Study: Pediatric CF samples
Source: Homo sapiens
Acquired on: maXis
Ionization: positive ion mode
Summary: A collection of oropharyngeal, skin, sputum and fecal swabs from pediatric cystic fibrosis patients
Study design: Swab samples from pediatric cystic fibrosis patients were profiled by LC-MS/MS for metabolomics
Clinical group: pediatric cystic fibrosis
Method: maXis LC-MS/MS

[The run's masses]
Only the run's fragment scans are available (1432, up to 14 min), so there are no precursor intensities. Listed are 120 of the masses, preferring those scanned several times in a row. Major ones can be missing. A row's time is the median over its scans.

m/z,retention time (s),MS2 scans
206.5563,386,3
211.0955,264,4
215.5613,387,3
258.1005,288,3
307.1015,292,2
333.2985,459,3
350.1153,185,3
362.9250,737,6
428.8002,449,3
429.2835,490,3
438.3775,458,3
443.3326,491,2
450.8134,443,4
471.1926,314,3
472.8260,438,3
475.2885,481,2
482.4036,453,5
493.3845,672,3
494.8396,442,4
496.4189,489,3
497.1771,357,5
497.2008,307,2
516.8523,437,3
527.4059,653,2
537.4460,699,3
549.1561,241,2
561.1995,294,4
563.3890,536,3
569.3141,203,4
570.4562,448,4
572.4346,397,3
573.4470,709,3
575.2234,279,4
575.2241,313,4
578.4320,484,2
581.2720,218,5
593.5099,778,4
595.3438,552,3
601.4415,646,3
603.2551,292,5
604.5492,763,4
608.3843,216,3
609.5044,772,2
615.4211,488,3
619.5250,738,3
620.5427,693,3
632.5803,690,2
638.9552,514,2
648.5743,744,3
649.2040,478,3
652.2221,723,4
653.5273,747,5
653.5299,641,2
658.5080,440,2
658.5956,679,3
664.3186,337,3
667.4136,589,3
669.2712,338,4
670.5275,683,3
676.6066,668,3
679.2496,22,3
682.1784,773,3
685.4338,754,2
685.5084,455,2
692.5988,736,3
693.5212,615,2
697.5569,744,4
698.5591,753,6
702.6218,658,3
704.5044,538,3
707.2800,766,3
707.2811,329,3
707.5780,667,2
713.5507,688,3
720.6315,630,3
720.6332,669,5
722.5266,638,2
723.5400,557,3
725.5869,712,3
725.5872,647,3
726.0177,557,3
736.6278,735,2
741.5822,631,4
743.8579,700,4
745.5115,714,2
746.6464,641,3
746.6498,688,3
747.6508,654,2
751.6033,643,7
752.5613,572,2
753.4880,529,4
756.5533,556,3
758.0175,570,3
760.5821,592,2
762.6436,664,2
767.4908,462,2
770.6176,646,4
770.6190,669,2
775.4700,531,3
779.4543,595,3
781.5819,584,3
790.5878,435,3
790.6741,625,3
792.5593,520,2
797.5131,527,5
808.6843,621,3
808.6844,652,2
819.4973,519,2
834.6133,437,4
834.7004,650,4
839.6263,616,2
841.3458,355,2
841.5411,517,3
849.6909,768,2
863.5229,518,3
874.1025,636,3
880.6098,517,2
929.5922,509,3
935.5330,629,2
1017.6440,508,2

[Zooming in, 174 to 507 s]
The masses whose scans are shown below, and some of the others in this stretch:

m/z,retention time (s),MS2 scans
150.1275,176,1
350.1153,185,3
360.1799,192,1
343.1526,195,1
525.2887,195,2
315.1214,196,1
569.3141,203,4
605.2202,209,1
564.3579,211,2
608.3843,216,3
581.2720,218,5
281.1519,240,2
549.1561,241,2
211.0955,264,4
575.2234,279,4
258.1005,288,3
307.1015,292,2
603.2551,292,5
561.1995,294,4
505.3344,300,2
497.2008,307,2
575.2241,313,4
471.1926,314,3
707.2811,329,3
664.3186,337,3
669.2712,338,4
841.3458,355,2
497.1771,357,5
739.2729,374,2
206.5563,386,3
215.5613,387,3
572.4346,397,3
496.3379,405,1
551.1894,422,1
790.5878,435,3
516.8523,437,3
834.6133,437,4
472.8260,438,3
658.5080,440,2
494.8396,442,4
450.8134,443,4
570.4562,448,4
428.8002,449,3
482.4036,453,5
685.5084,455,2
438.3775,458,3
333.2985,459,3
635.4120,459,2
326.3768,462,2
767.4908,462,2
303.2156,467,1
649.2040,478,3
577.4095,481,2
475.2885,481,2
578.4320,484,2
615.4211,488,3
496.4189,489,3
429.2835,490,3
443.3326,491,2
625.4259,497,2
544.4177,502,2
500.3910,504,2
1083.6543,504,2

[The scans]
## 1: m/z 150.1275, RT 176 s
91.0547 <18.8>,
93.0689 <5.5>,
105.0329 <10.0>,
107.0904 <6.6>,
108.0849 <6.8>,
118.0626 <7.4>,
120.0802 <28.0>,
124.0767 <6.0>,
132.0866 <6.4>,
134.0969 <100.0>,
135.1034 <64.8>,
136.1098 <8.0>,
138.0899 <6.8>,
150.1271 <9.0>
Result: The ion is C10H16N+. (p = 1.00). Class: Pyridines and derivatives.
Peak formulas, by exact mass:
150.1271 = C10H16N+ precursor
135.1034 = C9H13N+•
134.0969 = C9H12N+
120.0802 = C8H10N+
93.0689 = C7H9+
91.0547 = C7H7+

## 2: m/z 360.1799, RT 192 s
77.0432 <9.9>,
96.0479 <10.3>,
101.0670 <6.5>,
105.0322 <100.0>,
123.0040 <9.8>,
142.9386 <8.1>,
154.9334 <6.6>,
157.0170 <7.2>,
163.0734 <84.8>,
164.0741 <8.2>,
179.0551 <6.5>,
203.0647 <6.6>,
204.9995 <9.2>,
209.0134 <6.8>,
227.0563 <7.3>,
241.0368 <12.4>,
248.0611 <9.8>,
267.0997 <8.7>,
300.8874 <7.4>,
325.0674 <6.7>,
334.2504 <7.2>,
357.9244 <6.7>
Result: The ion is C20H26NO5+. Much of the strong signal is not assigned to this ion.

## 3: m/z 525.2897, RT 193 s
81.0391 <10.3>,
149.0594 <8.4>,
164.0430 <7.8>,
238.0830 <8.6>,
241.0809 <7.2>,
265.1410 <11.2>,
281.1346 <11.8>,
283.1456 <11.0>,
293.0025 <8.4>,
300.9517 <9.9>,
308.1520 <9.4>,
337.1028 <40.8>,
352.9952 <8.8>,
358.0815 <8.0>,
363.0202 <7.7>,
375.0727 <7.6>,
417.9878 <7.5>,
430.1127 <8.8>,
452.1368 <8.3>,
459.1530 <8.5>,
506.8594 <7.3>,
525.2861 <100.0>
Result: No confident match or formula.

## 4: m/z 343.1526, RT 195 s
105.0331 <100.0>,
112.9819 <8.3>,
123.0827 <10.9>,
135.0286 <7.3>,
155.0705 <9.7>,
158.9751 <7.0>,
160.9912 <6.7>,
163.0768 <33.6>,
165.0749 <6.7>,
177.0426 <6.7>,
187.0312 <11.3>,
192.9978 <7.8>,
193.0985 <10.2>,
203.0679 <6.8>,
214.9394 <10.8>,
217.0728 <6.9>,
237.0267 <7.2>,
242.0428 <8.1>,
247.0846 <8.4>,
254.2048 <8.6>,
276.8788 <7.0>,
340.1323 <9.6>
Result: [M+H]+ of C20H22O5; probably Di(propylene glycol) dibenzoate, CC(COCC(C)OC(=O)c1ccccc1)OC(=O)c1ccccc1 or a near isomer. (p = 0.74). Class: Benzene and substituted derivatives.
Chance of each structure for C20H22O5 [M+H]+:
Di(propylene glycol) dibenzoate, CC(COCC(C)OC(=O)c1ccccc1)OC(=O)c1ccccc1, p=0.43
3-(2-benzoyloxypropoxy)propyl benzoate, CC(COCCCOC(=O)c1ccccc1)OC(=O)c1ccccc1, p=0.12
2-(2-benzoyloxypropoxy)propyl benzoate, CC(COC(=O)c1ccccc1)OCC(C)OC(=O)c1ccccc1, p=0.09
not listed, p=0.36
Peak formulas, by exact mass:
165.0749 = C6H13O5+
155.0705 = C8H11O3+
135.0286 = C4H7O5+
105.0331 = C7H5O+

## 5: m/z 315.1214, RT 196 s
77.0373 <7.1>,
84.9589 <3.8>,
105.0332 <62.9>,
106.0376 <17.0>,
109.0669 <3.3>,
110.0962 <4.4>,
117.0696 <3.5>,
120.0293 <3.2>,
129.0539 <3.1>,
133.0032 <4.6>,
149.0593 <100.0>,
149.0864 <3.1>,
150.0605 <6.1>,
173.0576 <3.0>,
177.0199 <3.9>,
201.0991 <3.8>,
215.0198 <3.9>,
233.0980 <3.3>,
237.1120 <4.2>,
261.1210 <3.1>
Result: Tentatively Diethylene glycol dibenzoate, O=C(OCCOCCOC(=O)c1ccccc1)c1ccccc1 or a related isomer (C18H18O5, [M+H]+). This scan alone may not settle the call. (p = 0.69).
Chance of each structure for C18H18O5 [M+H]+:
Diethylene glycol dibenzoate, O=C(OCCOCCOC(=O)c1ccccc1)c1ccccc1, p=0.39
2-[2-(2-benzoyloxyethoxy)ethyl]benzoic acid, O=C(OCCOCCc1ccccc1C(=O)O)c1ccccc1, p=0.05
not listed, p=0.56
Peak formulas, by exact mass:
149.0593 = C9H9O2+
105.0332 = C7H5O+

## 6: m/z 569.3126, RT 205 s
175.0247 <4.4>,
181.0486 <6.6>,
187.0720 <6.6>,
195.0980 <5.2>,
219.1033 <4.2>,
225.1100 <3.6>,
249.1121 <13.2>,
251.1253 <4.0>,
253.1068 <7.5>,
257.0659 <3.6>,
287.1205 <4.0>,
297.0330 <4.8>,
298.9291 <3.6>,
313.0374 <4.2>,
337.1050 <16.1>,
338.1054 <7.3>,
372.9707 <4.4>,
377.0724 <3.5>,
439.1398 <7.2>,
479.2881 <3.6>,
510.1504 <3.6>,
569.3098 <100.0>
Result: Tentative composition C24H50NaO13+. Another ion of the same compound would help confirm this.

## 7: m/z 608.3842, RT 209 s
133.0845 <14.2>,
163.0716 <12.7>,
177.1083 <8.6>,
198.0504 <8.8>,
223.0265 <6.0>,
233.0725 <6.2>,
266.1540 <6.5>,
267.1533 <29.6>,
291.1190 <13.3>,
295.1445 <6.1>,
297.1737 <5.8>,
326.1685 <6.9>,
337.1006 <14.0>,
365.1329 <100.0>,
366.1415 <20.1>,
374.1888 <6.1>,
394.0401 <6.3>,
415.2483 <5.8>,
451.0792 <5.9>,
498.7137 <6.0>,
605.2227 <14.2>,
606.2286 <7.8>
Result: Tentative composition C26H58NO14+. This scan alone may not settle the call. Much of the strong signal is not assigned to this ion.

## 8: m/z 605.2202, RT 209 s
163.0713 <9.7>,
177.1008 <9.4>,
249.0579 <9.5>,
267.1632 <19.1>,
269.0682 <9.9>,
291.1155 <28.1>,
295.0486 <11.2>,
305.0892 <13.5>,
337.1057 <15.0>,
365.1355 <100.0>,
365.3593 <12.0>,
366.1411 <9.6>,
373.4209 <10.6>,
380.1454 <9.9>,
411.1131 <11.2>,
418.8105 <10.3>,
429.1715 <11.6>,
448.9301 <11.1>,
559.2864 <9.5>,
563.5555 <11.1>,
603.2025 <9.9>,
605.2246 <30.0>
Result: Tentative composition C28H38NaO13+. This scan alone may not settle the call. (p = 0.84).
Chance of each structure for C28H38O13 [M+Na]+:
Lyoniresinol 9'-glucoside, COc1cc(C2c3c(cc(OC)c(O)c3OC)CC(CO)C2COC2OC(CO)C(O)C(O)C2O)cc(OC)c1O, p=0.23
Lyoniresinol 9-glucoside, COc1cc(C2c3c(cc(OC)c(O)c3OC)CC(COC3OC(CO)C(O)C(O)C3O)C2CO)cc(OC)c1O, p=0.04
not listed, p=0.73
Peak formulas, by exact mass:
605.2246 = C28H38NaO13+ precursor
429.1715 = C18H30NaO10+
411.1131 = C15H23O13+
365.1355 = C20H22NaO5+
291.1155 = C23H15+
249.0579 = C7H14NaO8+

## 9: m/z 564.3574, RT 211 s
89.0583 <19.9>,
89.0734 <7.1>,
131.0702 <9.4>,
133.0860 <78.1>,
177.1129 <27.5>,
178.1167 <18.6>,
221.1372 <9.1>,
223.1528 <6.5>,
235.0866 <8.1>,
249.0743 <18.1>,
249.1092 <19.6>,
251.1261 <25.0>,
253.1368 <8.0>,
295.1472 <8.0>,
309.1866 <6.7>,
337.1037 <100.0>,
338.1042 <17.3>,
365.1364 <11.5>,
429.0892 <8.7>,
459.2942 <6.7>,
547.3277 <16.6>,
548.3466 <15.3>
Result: Tentative composition C24H54NO13+.

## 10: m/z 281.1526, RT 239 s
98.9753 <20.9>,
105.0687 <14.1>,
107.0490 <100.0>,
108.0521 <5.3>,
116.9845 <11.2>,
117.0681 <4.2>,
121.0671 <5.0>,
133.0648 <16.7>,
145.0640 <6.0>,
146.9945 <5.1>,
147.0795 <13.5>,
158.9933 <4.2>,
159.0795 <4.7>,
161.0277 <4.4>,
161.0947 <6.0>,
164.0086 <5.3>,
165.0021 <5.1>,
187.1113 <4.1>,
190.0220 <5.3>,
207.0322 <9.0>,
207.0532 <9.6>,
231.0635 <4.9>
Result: The ion is C19H21O2+. (p = 0.99).
Chance of each structure:
4-[7-(4-hydroxyphenyl)hepta-1,6-dienyl]phenol, Oc1ccc(C=CCCCC=Cc2ccc(O)cc2)cc1 as [M+H]+, p=0.07
1,7-bis(4-hydroxyphenyl)-(6E)-6-hepten-3-ol, Oc1ccc(C=CCCC(O)CCc2ccc(O)cc2)cc1 as [M+H-H2O]+, p=0.05
not listed, p=0.88
Peak formulas, by exact mass:
187.1113 = C13H15O+
161.0947 = C11H13O+
159.0795 = C11H11O+
147.0795 = C10H11O+
145.0640 = C10H9O+
133.0648 = C9H9O+
107.0490 = C7H7O+
105.0687 = C8H9+

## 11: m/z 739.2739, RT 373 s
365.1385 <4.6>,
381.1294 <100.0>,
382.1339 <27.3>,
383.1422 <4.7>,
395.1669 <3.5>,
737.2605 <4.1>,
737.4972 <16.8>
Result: The ion is C40H44NaO12+. (p = 0.95).
Peak formulas, by exact mass:
383.1422 = C29H19O+
381.1294 = C20H22NaO6+
365.1385 = C22H21O5+

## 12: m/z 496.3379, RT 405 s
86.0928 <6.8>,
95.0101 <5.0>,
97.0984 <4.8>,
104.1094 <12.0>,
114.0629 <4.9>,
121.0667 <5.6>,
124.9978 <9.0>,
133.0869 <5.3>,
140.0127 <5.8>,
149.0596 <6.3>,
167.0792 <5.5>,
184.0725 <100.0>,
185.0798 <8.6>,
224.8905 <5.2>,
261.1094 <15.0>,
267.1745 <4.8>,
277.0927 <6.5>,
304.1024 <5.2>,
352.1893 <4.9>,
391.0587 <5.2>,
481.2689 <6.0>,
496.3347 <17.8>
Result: The ion is C24H51NO7P+. (p = 1.00).
Peak formulas, by exact mass:
496.3347 = C24H51NO7P+ precursor
267.1745 = C19H23O+
261.1094 = C8H22O7P+
185.0798 = C9H13O4+
184.0725 = C5H15NO4P+
149.0596 = C9H9O2+

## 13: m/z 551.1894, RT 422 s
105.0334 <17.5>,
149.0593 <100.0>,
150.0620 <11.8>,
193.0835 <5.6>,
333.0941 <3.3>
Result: Ion C30H31O10+, likely [M+H]+ of C30H30O10; structure open. (p = 0.95). Class: Benzene and substituted derivatives.
Chance of each structure for C30H30O10 [M+H]+:
O=C(OCCOCCOC(=O)c1ccccc1C(=O)OCCOCCOC(=O)c1ccccc1)c1ccccc1 (in silico), p=0.22
not listed, p=0.78
Peak formulas, by exact mass:
149.0593 = C9H9O2+
105.0334 = C7H5O+

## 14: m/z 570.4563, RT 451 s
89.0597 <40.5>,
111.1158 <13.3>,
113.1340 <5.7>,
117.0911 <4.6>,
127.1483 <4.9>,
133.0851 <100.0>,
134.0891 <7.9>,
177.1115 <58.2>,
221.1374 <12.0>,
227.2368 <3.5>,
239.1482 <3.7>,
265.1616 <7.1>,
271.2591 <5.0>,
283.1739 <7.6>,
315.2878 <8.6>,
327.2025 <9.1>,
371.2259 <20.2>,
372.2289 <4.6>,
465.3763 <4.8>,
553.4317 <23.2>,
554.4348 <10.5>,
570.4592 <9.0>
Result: Ion C29H64NO9+, likely [M+NH4]+ of C29H60O9; structure open. (p = 0.93). Class: Organooxygen compounds.
Chance of each structure for C29H60O9 [M+NH4]+:
CCCCCCCCCCCCCOCCOCCOCCOCCOCCOCCOCCOCCO, p=0.33
CC(C)CCCCCCCCCCOCCOCCOCCOCCOCCOCCOCCOCCO, p=0.07
not listed, p=0.60
Peak formulas, by exact mass:
570.4592 = C29H64NO9+ precursor
553.4317 = C29H61O9+
465.3763 = C25H53O7+
371.2259 = C16H35O9+
283.1739 = C12H27O7+
221.1374 = C10H21O5+
177.1115 = C8H17O4+
133.0851 = C6H13O3+
127.1483 = C9H19+
117.0911 = C6H13O2+
111.1158 = C8H15+
89.0597 = C4H9O2+

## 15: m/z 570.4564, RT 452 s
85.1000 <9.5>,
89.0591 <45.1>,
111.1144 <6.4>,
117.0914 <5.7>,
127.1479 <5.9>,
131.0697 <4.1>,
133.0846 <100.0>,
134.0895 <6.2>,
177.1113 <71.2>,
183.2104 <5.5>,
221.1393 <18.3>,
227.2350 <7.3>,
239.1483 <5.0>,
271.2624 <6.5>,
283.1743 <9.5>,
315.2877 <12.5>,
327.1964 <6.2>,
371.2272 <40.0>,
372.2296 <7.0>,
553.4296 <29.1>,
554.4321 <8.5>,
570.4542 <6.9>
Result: Ion C29H64NO9+, likely [M+NH4]+ of C29H60O9; structure open. (p = 0.93). Class: Organooxygen compounds.
Chance of each structure for C29H60O9 [M+NH4]+:
CCCCCCCCCCCCCOCCOCCOCCOCCOCCOCCOCCOCCO, p=0.33
CC(C)CCCCCCCCCCOCCOCCOCCOCCOCCOCCOCCOCCO, p=0.07
not listed, p=0.60
Peak formulas, by exact mass:
570.4542 = C29H64NO9+ precursor
553.4296 = C29H61O9+
371.2272 = C16H35O9+
283.1743 = C12H27O7+
271.2624 = C17H35O2+
239.1483 = C10H23O6+
221.1393 = C13H19NO2+•
183.2104 = C13H27+
177.1113 = C8H17O4+
133.0846 = C6H13O3+
131.0697 = C6H11O3+
127.1479 = C9H19+
117.0914 = C6H13O2+
89.0591 = C4H9O2+
85.1000 = C6H13+

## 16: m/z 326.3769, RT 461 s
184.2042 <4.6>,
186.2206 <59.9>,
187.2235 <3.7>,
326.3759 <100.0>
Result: [M]+ of C22H48N: Didecyl-dimethylammonium, CCCCCCCCCC[N+](C)(C)CCCCCCCCCC, or an isomer much like it. (p = 0.96). Class: Organonitrogen compounds.
Peak formulas, by exact mass:
326.3759 = C22H48N+ precursor
186.2206 = C12H28N+

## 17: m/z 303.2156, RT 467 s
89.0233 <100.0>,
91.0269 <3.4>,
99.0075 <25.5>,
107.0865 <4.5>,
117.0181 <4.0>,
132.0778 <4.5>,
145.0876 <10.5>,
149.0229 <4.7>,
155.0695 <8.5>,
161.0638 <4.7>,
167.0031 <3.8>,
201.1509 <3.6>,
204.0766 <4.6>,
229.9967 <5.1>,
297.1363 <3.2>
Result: Ion C16H31O5+, likely [M+H]+ of C16H30O5; structure open. (p = 0.92).
Chance of each structure for C16H30O5 [M+H]+:
dibutyl 2-butoxybutanedioate, CCCCOC(=O)CC(OCCCC)C(=O)OCCCC, p=0.42
bis(2-methylpropyl) 2-(2-methylpropoxy)butanedioate, CC(C)COC(=O)CC(OCC(C)C)C(=O)OCC(C)C, p=0.03
not listed, p=0.55
Peak formulas, by exact mass:
155.0695 = C8H11O3+
117.0181 = C4H5O4+
99.0075 = C4H3O3+
89.0233 = C3H5O3+

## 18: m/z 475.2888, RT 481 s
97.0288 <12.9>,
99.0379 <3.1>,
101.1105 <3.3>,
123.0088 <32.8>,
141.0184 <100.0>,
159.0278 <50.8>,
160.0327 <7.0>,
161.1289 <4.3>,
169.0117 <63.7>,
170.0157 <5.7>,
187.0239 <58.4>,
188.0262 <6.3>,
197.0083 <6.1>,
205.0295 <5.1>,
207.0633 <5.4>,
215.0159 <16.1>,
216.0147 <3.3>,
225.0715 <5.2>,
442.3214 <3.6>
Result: Ion C24H43O9+, likely [M+H]+ of C24H42O9; structure open. (p = 0.94).
Chance of each structure for C24H42O9 [M+H]+:
CCCCOC(=O)CC(C(=O)OCCCC)C(C(=O)OCCCC)C(O)C(=O)OCCCC (in silico), p=0.12
not listed, p=0.88
Peak formulas, by exact mass:
197.0083 = C8H5O6+
187.0239 = C7H7O6+
169.0117 = C7H5O5+
159.0278 = C6H7O5+
141.0184 = C6H5O4+
97.0288 = C5H5O2+

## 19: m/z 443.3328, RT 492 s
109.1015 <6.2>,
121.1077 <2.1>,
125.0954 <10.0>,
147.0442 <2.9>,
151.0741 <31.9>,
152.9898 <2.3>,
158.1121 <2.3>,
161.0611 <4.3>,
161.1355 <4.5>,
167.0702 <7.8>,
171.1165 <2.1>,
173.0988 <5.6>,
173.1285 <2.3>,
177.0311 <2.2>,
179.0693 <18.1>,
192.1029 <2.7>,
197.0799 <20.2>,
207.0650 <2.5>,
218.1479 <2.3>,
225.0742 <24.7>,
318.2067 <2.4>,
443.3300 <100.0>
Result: By mass alone: 171.1165 C13H15+, 109.1015 C8H13+. Candidate ion formulas, none certain: C23H48NaO6+, score 0.09.

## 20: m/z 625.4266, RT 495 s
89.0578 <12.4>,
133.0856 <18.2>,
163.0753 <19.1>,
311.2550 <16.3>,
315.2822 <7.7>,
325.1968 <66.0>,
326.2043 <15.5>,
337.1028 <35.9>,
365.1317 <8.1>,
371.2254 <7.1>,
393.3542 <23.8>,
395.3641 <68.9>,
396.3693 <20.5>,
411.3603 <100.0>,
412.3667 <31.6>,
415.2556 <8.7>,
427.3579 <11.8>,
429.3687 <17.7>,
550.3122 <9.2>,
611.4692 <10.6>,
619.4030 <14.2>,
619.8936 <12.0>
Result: Tentative composition C35H61O9+. This scan alone may not settle the call. (p = 0.86).
Peak formulas, by exact mass:
427.3579 = C29H47O2+
412.3667 = C29H48O+•
411.3603 = C29H47O+
395.3641 = C29H47+
371.2254 = C16H35O9+
163.0753 = C10H11O2+

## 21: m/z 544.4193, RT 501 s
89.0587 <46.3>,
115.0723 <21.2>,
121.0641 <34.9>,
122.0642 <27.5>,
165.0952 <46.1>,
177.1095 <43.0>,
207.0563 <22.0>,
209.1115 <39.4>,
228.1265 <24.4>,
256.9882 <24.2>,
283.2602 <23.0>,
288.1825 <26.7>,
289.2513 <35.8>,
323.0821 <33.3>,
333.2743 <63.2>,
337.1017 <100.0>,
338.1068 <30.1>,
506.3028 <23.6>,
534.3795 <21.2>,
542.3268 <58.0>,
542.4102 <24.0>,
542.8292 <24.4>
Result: Tentative composition C30H58NO7+. Much of the strong signal is not assigned to this ion.

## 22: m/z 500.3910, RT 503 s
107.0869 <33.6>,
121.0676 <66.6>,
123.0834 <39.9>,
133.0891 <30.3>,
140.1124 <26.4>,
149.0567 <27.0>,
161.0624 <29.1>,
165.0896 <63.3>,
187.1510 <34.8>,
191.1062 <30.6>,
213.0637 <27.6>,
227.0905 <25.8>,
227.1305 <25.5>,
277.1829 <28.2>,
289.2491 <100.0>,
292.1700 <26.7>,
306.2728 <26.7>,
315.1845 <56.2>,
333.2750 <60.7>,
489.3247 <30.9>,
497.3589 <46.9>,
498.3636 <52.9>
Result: Tentative composition C28H54NO6+. This scan alone may not settle the call. Much of the strong signal is not assigned to this ion.

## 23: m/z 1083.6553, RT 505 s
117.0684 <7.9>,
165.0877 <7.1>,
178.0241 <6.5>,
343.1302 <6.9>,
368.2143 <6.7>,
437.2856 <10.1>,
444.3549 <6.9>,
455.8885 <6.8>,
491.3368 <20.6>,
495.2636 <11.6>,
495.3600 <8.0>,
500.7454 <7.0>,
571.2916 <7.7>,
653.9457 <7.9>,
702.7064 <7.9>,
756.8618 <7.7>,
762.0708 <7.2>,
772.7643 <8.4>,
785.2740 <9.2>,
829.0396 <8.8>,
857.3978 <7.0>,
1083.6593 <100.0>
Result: Tentative composition C56H95N2O18+.

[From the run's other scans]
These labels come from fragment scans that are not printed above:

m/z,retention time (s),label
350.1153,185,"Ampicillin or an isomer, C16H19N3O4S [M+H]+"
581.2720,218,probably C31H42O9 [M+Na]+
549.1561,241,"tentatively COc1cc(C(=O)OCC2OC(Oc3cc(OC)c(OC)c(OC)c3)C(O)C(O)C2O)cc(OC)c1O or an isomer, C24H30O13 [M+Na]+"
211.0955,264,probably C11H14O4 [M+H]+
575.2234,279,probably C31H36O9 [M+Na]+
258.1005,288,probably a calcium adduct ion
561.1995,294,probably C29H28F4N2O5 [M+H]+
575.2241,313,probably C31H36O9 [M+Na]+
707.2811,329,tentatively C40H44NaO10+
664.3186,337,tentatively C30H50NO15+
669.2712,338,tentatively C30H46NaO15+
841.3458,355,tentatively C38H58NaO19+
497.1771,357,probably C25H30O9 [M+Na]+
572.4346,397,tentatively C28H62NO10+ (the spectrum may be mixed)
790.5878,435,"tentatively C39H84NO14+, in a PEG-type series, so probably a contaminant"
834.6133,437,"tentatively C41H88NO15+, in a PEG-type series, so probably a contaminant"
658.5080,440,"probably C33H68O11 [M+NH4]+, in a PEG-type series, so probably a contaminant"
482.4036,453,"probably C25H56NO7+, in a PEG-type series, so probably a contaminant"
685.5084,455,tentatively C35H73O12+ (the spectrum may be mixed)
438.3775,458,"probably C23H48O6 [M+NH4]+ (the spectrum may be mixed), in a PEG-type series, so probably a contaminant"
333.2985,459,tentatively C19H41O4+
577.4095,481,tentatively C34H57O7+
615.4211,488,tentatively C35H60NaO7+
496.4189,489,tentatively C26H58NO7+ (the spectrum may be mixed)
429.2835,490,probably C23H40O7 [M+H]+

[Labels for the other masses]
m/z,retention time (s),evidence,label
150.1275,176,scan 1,C10H16N+
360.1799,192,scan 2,probably C20H26NO5+ (the spectrum may be mixed)
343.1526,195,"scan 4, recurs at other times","likely Di(propylene glycol) dibenzoate or an isomer, C20H22O5 [M+H]+, usually a lab contaminant (perhaps background, or a peak's tail)"
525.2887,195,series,"likely a PEG-type polymer or detergent, in a series with steps of C2H4O"
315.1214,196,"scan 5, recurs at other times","tentatively Diethylene glycol dibenzoate or an isomer, C18H18O5 [M+H]+, usually a lab contaminant (perhaps background, or a peak's tail)"
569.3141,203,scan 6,"tentatively C24H50NaO13+, in a PEG-type series, so probably a contaminant"
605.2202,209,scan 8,tentatively C28H38NaO13+
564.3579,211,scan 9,tentatively C24H54NO13+
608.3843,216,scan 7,tentatively C26H58NO14+ (the spectrum may be mixed)
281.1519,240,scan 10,C19H21O2+
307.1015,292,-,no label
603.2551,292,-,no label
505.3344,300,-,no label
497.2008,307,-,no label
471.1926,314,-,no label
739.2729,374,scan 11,C40H44NaO12+
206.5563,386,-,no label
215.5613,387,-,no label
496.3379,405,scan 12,C24H51NO7P+
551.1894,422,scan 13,probably C30H30O10 [M+H]+
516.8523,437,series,"likely a PEG-type polymer or detergent, in a series with steps of C2H4O"
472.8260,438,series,"likely a PEG-type polymer or detergent, in a series with steps of C2H4O"
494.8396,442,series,"likely a PEG-type polymer or detergent, in a series with steps of C2H4O"
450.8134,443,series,"likely a PEG-type polymer or detergent, in a series with steps of C2H4O"
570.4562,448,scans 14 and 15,"probably C29H60O9 [M+NH4]+, in a PEG-type series, so probably a contaminant"
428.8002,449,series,"likely a PEG-type polymer or detergent, in a series with steps of C2H4O"
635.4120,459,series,"likely a PEG-type polymer or detergent, in a series with steps of C2H4O"
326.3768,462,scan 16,"Didecyl-dimethylammonium or an isomer, C22H48N [M]+, usually a lab contaminant"
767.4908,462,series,"likely a PEG-type polymer or detergent, in a series with steps of C2H4O"
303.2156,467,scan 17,probably C16H30O5 [M+H]+
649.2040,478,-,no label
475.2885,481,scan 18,probably C24H42O9 [M+H]+
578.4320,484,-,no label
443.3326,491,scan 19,no label
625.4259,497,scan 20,tentatively C35H61O9+
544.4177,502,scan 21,tentatively C30H58NO7+ (the spectrum may be mixed)
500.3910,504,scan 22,tentatively C28H54NO6+ (the spectrum may be mixed)
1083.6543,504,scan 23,tentatively C56H95N2O18+